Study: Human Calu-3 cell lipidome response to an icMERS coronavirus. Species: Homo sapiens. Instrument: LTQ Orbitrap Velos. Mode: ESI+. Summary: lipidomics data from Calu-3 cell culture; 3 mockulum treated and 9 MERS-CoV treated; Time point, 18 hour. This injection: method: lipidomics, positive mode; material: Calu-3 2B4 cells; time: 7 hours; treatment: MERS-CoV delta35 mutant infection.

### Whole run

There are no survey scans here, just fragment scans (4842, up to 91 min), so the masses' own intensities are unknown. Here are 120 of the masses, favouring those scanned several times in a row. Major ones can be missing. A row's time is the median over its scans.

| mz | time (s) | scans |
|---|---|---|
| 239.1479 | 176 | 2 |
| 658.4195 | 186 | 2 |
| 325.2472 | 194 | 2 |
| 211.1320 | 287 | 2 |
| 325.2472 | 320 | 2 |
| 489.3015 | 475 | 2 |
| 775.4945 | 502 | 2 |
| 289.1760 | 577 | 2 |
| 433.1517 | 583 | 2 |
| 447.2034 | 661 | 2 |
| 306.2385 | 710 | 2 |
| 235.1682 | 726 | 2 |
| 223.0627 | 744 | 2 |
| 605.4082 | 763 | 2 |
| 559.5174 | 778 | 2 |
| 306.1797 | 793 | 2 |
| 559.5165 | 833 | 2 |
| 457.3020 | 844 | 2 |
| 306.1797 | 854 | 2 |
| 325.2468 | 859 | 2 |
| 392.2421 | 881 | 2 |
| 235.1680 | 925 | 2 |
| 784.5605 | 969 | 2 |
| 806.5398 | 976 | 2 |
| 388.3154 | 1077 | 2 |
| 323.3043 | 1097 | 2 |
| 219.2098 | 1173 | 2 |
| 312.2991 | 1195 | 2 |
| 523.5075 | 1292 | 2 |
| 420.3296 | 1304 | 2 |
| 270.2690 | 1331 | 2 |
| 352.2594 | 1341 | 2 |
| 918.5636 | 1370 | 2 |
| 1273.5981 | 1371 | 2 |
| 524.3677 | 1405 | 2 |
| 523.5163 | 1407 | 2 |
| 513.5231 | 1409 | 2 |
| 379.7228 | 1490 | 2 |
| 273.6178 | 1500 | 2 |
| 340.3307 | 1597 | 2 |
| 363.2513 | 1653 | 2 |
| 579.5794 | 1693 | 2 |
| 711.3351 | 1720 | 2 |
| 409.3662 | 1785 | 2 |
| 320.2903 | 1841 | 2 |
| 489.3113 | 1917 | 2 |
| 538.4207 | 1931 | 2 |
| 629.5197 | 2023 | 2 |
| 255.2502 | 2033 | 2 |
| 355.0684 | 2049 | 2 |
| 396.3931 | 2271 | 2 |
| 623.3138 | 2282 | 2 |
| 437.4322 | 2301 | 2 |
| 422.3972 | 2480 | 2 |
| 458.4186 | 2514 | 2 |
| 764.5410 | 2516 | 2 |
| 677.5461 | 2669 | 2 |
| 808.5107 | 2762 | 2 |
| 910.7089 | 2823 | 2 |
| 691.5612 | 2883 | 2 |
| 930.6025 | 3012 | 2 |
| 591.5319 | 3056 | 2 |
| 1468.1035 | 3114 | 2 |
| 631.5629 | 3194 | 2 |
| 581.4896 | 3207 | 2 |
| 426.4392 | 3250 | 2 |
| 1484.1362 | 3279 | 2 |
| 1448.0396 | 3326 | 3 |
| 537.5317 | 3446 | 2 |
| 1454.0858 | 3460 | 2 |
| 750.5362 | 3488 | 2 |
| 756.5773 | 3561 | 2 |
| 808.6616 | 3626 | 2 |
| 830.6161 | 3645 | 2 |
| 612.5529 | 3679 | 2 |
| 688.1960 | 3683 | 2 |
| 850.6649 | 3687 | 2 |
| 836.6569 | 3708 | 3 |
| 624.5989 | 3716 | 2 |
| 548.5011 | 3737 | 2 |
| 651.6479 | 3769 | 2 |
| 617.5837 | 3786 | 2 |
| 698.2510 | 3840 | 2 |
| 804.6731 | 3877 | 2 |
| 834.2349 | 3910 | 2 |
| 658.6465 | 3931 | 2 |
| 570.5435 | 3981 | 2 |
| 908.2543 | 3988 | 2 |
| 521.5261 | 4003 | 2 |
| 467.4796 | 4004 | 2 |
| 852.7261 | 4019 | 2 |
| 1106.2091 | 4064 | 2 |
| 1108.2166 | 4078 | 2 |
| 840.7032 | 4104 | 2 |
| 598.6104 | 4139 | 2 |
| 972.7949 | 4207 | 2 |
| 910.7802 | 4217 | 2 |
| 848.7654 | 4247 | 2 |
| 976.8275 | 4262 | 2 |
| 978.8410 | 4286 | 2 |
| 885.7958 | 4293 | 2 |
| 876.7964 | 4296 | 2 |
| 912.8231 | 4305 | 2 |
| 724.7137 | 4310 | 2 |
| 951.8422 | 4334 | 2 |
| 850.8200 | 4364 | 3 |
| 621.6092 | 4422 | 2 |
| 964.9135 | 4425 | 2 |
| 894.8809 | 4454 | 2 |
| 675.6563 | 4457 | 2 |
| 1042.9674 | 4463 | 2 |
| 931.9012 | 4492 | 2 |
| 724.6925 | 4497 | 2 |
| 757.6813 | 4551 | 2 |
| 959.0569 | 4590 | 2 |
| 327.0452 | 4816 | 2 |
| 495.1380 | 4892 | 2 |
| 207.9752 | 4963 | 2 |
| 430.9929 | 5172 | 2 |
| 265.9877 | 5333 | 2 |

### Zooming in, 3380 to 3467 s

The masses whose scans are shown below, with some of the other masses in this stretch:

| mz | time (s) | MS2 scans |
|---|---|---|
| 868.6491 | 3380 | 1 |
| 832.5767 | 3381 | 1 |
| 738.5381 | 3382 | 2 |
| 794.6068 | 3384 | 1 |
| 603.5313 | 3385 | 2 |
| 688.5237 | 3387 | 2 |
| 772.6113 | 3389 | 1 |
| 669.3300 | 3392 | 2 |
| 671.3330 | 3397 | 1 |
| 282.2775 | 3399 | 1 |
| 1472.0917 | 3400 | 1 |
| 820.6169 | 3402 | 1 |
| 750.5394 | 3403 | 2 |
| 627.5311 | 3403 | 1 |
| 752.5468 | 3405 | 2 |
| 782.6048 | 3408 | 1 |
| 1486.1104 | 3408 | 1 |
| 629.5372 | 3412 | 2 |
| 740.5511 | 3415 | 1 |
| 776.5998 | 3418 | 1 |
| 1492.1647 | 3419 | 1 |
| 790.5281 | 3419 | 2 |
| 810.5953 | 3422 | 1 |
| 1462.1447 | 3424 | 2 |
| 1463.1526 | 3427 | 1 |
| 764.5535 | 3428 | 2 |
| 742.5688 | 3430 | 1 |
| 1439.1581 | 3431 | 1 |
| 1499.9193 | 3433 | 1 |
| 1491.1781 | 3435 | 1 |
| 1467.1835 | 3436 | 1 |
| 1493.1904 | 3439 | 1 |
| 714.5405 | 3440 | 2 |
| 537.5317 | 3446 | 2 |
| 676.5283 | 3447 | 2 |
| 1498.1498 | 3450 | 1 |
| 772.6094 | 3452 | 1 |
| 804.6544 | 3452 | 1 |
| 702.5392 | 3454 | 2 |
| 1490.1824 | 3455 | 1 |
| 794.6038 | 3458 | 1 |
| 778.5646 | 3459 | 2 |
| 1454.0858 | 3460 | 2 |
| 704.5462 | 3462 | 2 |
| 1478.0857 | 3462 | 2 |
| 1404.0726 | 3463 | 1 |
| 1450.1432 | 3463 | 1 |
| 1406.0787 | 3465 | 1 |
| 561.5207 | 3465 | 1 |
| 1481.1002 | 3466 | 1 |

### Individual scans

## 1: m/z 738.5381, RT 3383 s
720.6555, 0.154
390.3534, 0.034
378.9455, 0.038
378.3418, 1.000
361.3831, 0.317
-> Composition C42H77NO7P+; not identified further. Likely class: Glycerophospholipids. This scan alone may not settle the call.
Fragment ions: 361.3831 C26H49+

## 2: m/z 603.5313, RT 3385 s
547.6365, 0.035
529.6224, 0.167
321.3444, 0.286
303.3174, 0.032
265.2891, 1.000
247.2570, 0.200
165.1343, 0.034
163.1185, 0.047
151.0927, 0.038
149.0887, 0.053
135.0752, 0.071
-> C39H71O4+; most likely C39H72O5 as [M+H-H2O]+. No structure assigned. Likely class: Glycerolipids. This scan alone may not settle the call.
Fragment ions: 265.2891 C19H37+

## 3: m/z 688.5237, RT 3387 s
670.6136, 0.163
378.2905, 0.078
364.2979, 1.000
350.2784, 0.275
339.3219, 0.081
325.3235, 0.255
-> C38H75NO7P+; most likely C38H74NO7P as [M+H]+. No structure assigned. Likely class: Glycerophospholipids. This scan alone may not settle the call.

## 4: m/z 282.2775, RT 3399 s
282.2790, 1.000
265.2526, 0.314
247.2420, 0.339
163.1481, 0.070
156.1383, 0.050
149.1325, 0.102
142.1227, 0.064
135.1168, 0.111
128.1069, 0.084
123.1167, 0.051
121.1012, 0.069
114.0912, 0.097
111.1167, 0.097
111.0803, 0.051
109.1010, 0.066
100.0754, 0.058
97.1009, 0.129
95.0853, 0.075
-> Tentatively the lipid FA 18:1 amide (C18H35NO, [M+H]+).
Fragment ions: 282.2790 precursor; 265.2526 C18H33O+ loss of NH3; 247.2420 C18H31+ loss of H2O + NH3; 156.1383 C9H18NO+; 149.1325 C11H17+; 142.1227 C8H16NO+; 135.1168 C10H15+; 128.1069 C7H14NO+; 123.1167 C9H15+; 121.1012 C9H13+; 114.0912 C6H12NO+; 111.1167 C8H15+; 111.0803 C7H11O+; 109.1010 C8H13+; 100.0754 C5H10NO+; 97.1009 C7H13+; 95.0853 C7H11+

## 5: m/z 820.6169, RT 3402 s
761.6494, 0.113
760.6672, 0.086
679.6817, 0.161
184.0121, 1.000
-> Ion formula probably C48H87NO7P+. This scan alone may not settle the call.

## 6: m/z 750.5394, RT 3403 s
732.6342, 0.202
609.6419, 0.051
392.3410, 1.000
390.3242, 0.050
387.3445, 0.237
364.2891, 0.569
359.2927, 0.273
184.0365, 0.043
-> Tentatively the lipid PE 38:4 (C43H78NO8P, [M+H-H2O]+). This scan alone may not settle the call.
Fragment ions: 359.2927 C24H39O2+; 184.0365 C4H11NO5P+

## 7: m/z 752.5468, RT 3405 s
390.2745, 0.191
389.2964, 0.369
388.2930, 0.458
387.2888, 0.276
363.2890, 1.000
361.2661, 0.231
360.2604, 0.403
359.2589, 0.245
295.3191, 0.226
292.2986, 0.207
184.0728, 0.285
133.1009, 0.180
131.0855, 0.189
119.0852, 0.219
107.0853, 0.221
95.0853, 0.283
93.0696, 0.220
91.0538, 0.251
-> Fragments with one fitting formula: 133.1009 C10H13+, 131.0855 C10H11+, 119.0852 C9H11+, 107.0853 C8H11+, 95.0853 C7H11+, 93.0696 C7H9+, 91.0538 C7H7+. Often a marker: 91.0538 (benzyl or tropylium); isomers are possible.

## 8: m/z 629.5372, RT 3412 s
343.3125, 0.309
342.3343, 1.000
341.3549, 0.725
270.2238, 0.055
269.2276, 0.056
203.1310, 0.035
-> Ion formula probably C41H71O4+. What was isolated is the M+2 isotope of that ion.

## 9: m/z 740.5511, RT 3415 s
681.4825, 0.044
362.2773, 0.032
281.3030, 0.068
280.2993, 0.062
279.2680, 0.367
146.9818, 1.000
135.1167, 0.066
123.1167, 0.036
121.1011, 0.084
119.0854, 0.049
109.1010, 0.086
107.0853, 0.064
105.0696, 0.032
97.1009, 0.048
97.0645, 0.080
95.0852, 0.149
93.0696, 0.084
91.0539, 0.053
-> C40H80NNaO7P+; most likely C40H80NO7P as [M+Na]+. No structure assigned. Likely class: Glycerophospholipids.
Fragment ions: 681.4825 C37H71NaO7P+ loss of C3H9N; 280.2993 C19H38N+; 279.2680 C19H35O+; 146.9818 C2H5NaO4P+; 135.1167 C10H15+; 121.1011 C9H13+; 119.0854 C9H11+; 109.1010 C8H13+; 107.0853 C8H11+; 97.1009 C7H13+; 97.0645 C6H9O+; 95.0852 C7H11+; 93.0696 C7H9+; 91.0539 C7H7+

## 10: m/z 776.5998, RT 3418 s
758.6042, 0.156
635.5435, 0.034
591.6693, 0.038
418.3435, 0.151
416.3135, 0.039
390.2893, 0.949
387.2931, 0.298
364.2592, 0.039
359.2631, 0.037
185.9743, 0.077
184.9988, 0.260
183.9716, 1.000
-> Ion formula probably C46H82NO8+. This scan alone may not settle the call. Some main peaks are unassigned, so the spectrum may be mixed.

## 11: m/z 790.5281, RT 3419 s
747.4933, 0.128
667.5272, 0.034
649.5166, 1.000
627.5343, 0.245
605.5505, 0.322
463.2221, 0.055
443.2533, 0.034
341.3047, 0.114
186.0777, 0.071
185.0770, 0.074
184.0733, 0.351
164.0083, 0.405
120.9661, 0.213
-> Ion formula probably C43H78NNaO8P+. This scan alone may not settle the call.
Fragment ions: 747.4933 C41H73NaO8P+ loss of C2H5N; 605.5505 C39H73O4+; 463.2221 C23H37NaO6P+; 341.3047 C21H41O3+; 164.0083 C2H8NNaO4P+

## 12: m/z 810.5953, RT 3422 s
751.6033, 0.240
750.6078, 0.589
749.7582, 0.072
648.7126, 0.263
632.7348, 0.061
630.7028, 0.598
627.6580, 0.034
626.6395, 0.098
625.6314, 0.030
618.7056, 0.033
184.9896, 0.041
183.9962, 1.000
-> Ion formula probably C46H85NO8P+. This scan alone may not settle the call.

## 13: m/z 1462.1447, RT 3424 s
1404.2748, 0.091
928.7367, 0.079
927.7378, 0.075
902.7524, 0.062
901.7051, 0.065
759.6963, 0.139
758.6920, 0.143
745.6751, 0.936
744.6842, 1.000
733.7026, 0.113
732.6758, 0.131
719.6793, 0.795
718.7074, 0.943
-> Ion formula probably C80H164N2NaO14P2+. This ion alone may not settle the call. Some main peaks are unassigned, so the spectrum may be mixed.

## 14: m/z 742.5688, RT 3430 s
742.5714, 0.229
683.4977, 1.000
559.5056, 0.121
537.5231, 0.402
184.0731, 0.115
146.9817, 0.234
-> Ion formula probably C40H82NNaO7P+. Likely class: Glycerophospholipids.
Fragment ions: 742.5714 precursor; 683.4977 C37H73NaO7P+ loss of C3H9N; 537.5231 C35H69O3+; 146.9817 C2H5NaO4P+

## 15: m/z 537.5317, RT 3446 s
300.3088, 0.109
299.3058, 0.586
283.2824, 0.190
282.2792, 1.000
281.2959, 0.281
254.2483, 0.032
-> Tentatively N-[2-(hexadecanoylamino)ethyl]hexadecanamide, CCCCCCCCCCCCCCCC(=O)NCCNC(=O)CCCCCCCCCCCCCCC or a related isomer (C34H68N2O2, [M+H]+). Likely class: Fatty Acyls.
Fragment ions: 299.3058 C18H39N2O+; 282.2792 C18H36NO+; 281.2959 C18H37N2+

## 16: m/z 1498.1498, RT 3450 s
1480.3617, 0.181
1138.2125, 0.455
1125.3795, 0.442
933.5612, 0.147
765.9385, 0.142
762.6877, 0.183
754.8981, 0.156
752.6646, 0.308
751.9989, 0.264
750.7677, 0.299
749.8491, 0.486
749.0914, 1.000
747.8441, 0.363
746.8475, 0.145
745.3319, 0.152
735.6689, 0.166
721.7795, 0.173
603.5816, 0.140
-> Ion formula probably C82H164NO17P2+. What was isolated is the M+1 isotope of that ion.

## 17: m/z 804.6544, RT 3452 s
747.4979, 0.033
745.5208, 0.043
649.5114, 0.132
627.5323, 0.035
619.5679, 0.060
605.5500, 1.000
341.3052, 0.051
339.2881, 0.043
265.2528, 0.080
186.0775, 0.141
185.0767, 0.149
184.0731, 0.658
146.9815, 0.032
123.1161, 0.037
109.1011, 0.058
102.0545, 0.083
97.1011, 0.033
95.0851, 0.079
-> Fragments with one fitting formula: 109.1011 C8H13+, 102.0545 C4H8NO2+, 95.0851 C7H11+.

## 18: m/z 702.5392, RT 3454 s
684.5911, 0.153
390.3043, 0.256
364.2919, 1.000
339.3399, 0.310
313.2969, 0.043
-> Ion formula probably C39H77NO7P+. This scan alone may not settle the call.

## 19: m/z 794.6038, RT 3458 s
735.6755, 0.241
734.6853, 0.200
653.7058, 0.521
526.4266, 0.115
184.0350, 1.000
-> Ion formula probably C46H85NO7P+. This scan alone may not settle the call.

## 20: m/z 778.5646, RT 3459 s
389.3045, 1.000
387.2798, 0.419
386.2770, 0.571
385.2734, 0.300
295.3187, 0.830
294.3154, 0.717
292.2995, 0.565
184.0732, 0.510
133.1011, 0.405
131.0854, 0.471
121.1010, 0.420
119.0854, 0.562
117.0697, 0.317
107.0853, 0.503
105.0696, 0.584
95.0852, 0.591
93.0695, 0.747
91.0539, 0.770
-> Fragments with one fitting formula: 133.1011 C10H13+, 131.0854 C10H11+, 121.1010 C9H13+, 119.0854 C9H11+, 117.0697 C9H9+, 107.0853 C8H11+, 105.0696 C8H9+, 95.0852 C7H11+, 93.0695 C7H9+, 91.0539 C7H7+. Often a marker: 91.0539 (benzyl or tropylium); isomers are possible.

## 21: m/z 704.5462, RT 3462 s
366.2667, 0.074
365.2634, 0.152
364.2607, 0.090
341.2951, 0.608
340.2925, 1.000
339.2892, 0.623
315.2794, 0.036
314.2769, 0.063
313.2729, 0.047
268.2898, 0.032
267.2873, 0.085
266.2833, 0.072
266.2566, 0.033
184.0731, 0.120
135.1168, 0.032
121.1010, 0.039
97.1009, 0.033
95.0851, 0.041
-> Ion formula probably C39H77NO7P+. What was isolated is the M+2 isotope of that ion.

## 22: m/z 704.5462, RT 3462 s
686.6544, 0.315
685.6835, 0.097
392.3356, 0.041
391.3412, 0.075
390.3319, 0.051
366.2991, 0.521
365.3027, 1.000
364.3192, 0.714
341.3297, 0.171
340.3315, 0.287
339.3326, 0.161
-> Ion formula probably C39H77NO7P+. What was isolated is the M+2 isotope of that ion.

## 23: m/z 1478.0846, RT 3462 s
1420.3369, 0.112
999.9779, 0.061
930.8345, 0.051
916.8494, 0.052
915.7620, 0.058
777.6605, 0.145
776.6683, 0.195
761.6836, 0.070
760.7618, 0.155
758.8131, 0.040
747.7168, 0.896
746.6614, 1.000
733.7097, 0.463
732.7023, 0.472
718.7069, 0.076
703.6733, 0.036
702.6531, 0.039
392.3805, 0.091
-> Ion formula probably C82H156N2NaO14P2+. This ion alone may not settle the call. Some main peaks are unassigned, so the spectrum may be mixed.

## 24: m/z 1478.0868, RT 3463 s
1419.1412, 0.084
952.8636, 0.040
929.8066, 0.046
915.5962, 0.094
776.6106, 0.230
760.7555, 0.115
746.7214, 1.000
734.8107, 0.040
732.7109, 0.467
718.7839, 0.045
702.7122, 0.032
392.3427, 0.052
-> Ion formula probably C82H156N2NaO14P2+. This ion alone may not settle the call. Some main peaks are unassigned, so the spectrum may be mixed.

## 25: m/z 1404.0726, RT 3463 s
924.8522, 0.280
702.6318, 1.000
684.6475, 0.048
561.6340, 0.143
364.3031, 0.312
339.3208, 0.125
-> Ion formula probably C78H153N2O14P2+. This ion alone may not settle the call. Some main peaks are unassigned, so the spectrum may be mixed.

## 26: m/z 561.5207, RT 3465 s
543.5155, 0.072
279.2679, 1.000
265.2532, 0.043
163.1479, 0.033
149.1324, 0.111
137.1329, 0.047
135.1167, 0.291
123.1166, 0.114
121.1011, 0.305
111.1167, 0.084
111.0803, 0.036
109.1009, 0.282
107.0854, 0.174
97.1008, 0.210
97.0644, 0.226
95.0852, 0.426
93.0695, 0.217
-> C37H69O3+; most likely C37H68O3 as [M+H]+. No structure assigned.
Fragment ions: 543.5155 C37H67O2+ loss of H2O; 279.2679 C19H35O+; 265.2532 C18H33O+; 149.1324 C11H17+; 137.1329 C10H17+; 135.1167 C10H15+; 123.1166 C9H15+; 121.1011 C9H13+; 111.1167 C8H15+; 109.1009 C8H13+; 107.0854 C8H11+; 97.1008 C7H13+; 97.0644 C6H9O+; 95.0852 C7H11+; 93.0695 C7H9+

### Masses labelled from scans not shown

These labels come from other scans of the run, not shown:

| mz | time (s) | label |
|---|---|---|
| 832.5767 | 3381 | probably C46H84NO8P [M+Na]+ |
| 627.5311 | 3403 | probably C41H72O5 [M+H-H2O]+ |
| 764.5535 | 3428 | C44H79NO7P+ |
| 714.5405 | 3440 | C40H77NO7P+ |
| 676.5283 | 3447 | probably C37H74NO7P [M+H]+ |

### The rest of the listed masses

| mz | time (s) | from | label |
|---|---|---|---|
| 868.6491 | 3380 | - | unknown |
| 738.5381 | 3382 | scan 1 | probably C42H77NO7P+ |
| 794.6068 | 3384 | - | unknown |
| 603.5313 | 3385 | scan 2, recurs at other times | probably C39H72O5 [M+H-H2O]+ (perhaps background, or a peak's tail) |
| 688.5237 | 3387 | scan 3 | probably C38H74NO7P [M+H]+ |
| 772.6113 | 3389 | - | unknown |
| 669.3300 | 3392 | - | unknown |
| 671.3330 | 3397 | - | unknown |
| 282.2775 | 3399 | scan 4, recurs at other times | tentatively FA 18:1 amide, C18H35NO [M+H]+, usually a lab contaminant (perhaps background, or a peak's tail) |
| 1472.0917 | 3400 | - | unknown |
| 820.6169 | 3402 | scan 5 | tentatively C48H87NO7P+ |
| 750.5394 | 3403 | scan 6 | tentatively PE 38:4, C43H78NO8P [M+H-H2O]+ |
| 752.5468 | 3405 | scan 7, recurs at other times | unknown (perhaps background, or a peak's tail) |
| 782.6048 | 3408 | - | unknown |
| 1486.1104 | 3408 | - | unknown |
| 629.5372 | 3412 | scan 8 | perhaps an isotope peak of C41H71O4+ |
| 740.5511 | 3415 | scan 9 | probably C40H80NO7P [M+Na]+ |
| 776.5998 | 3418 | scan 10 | tentatively C46H82NO8+ (the spectrum may be mixed) |
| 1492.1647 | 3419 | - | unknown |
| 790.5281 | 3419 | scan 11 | tentatively C43H78NNaO8P+ |
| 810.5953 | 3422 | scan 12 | tentatively C46H85NO8P+ |
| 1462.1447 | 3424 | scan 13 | tentatively C80H164N2NaO14P2+ (the spectrum may be mixed) |
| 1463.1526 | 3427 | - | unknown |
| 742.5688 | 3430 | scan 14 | tentatively C40H82NNaO7P+ |
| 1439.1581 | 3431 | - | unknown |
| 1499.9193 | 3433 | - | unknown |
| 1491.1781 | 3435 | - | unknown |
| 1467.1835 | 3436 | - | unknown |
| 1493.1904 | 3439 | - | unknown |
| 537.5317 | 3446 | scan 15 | tentatively N-[2-(hexadecanoylamino)ethyl]hexadecanamide or an isomer, C34H68N2O2 [M+H]+, usually a lab contaminant |
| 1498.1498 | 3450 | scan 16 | perhaps an isotope peak of C82H164NO17P2+ |
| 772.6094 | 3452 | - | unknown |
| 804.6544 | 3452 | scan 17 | unknown |
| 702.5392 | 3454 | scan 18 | tentatively C39H77NO7P+ |
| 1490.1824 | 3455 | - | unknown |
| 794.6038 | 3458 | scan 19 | tentatively C46H85NO7P+ |
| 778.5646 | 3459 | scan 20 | unknown |
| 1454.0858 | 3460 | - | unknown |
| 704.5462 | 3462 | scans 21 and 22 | perhaps an isotope peak of C39H77NO7P+ |
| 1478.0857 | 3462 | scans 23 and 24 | tentatively C82H156N2NaO14P2+ (the spectrum may be mixed) |
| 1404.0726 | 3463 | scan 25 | tentatively C78H153N2O14P2+ (the spectrum may be mixed) |
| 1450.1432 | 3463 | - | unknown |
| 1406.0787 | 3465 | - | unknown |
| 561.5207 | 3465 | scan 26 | probably C37H68O3 [M+H]+ |
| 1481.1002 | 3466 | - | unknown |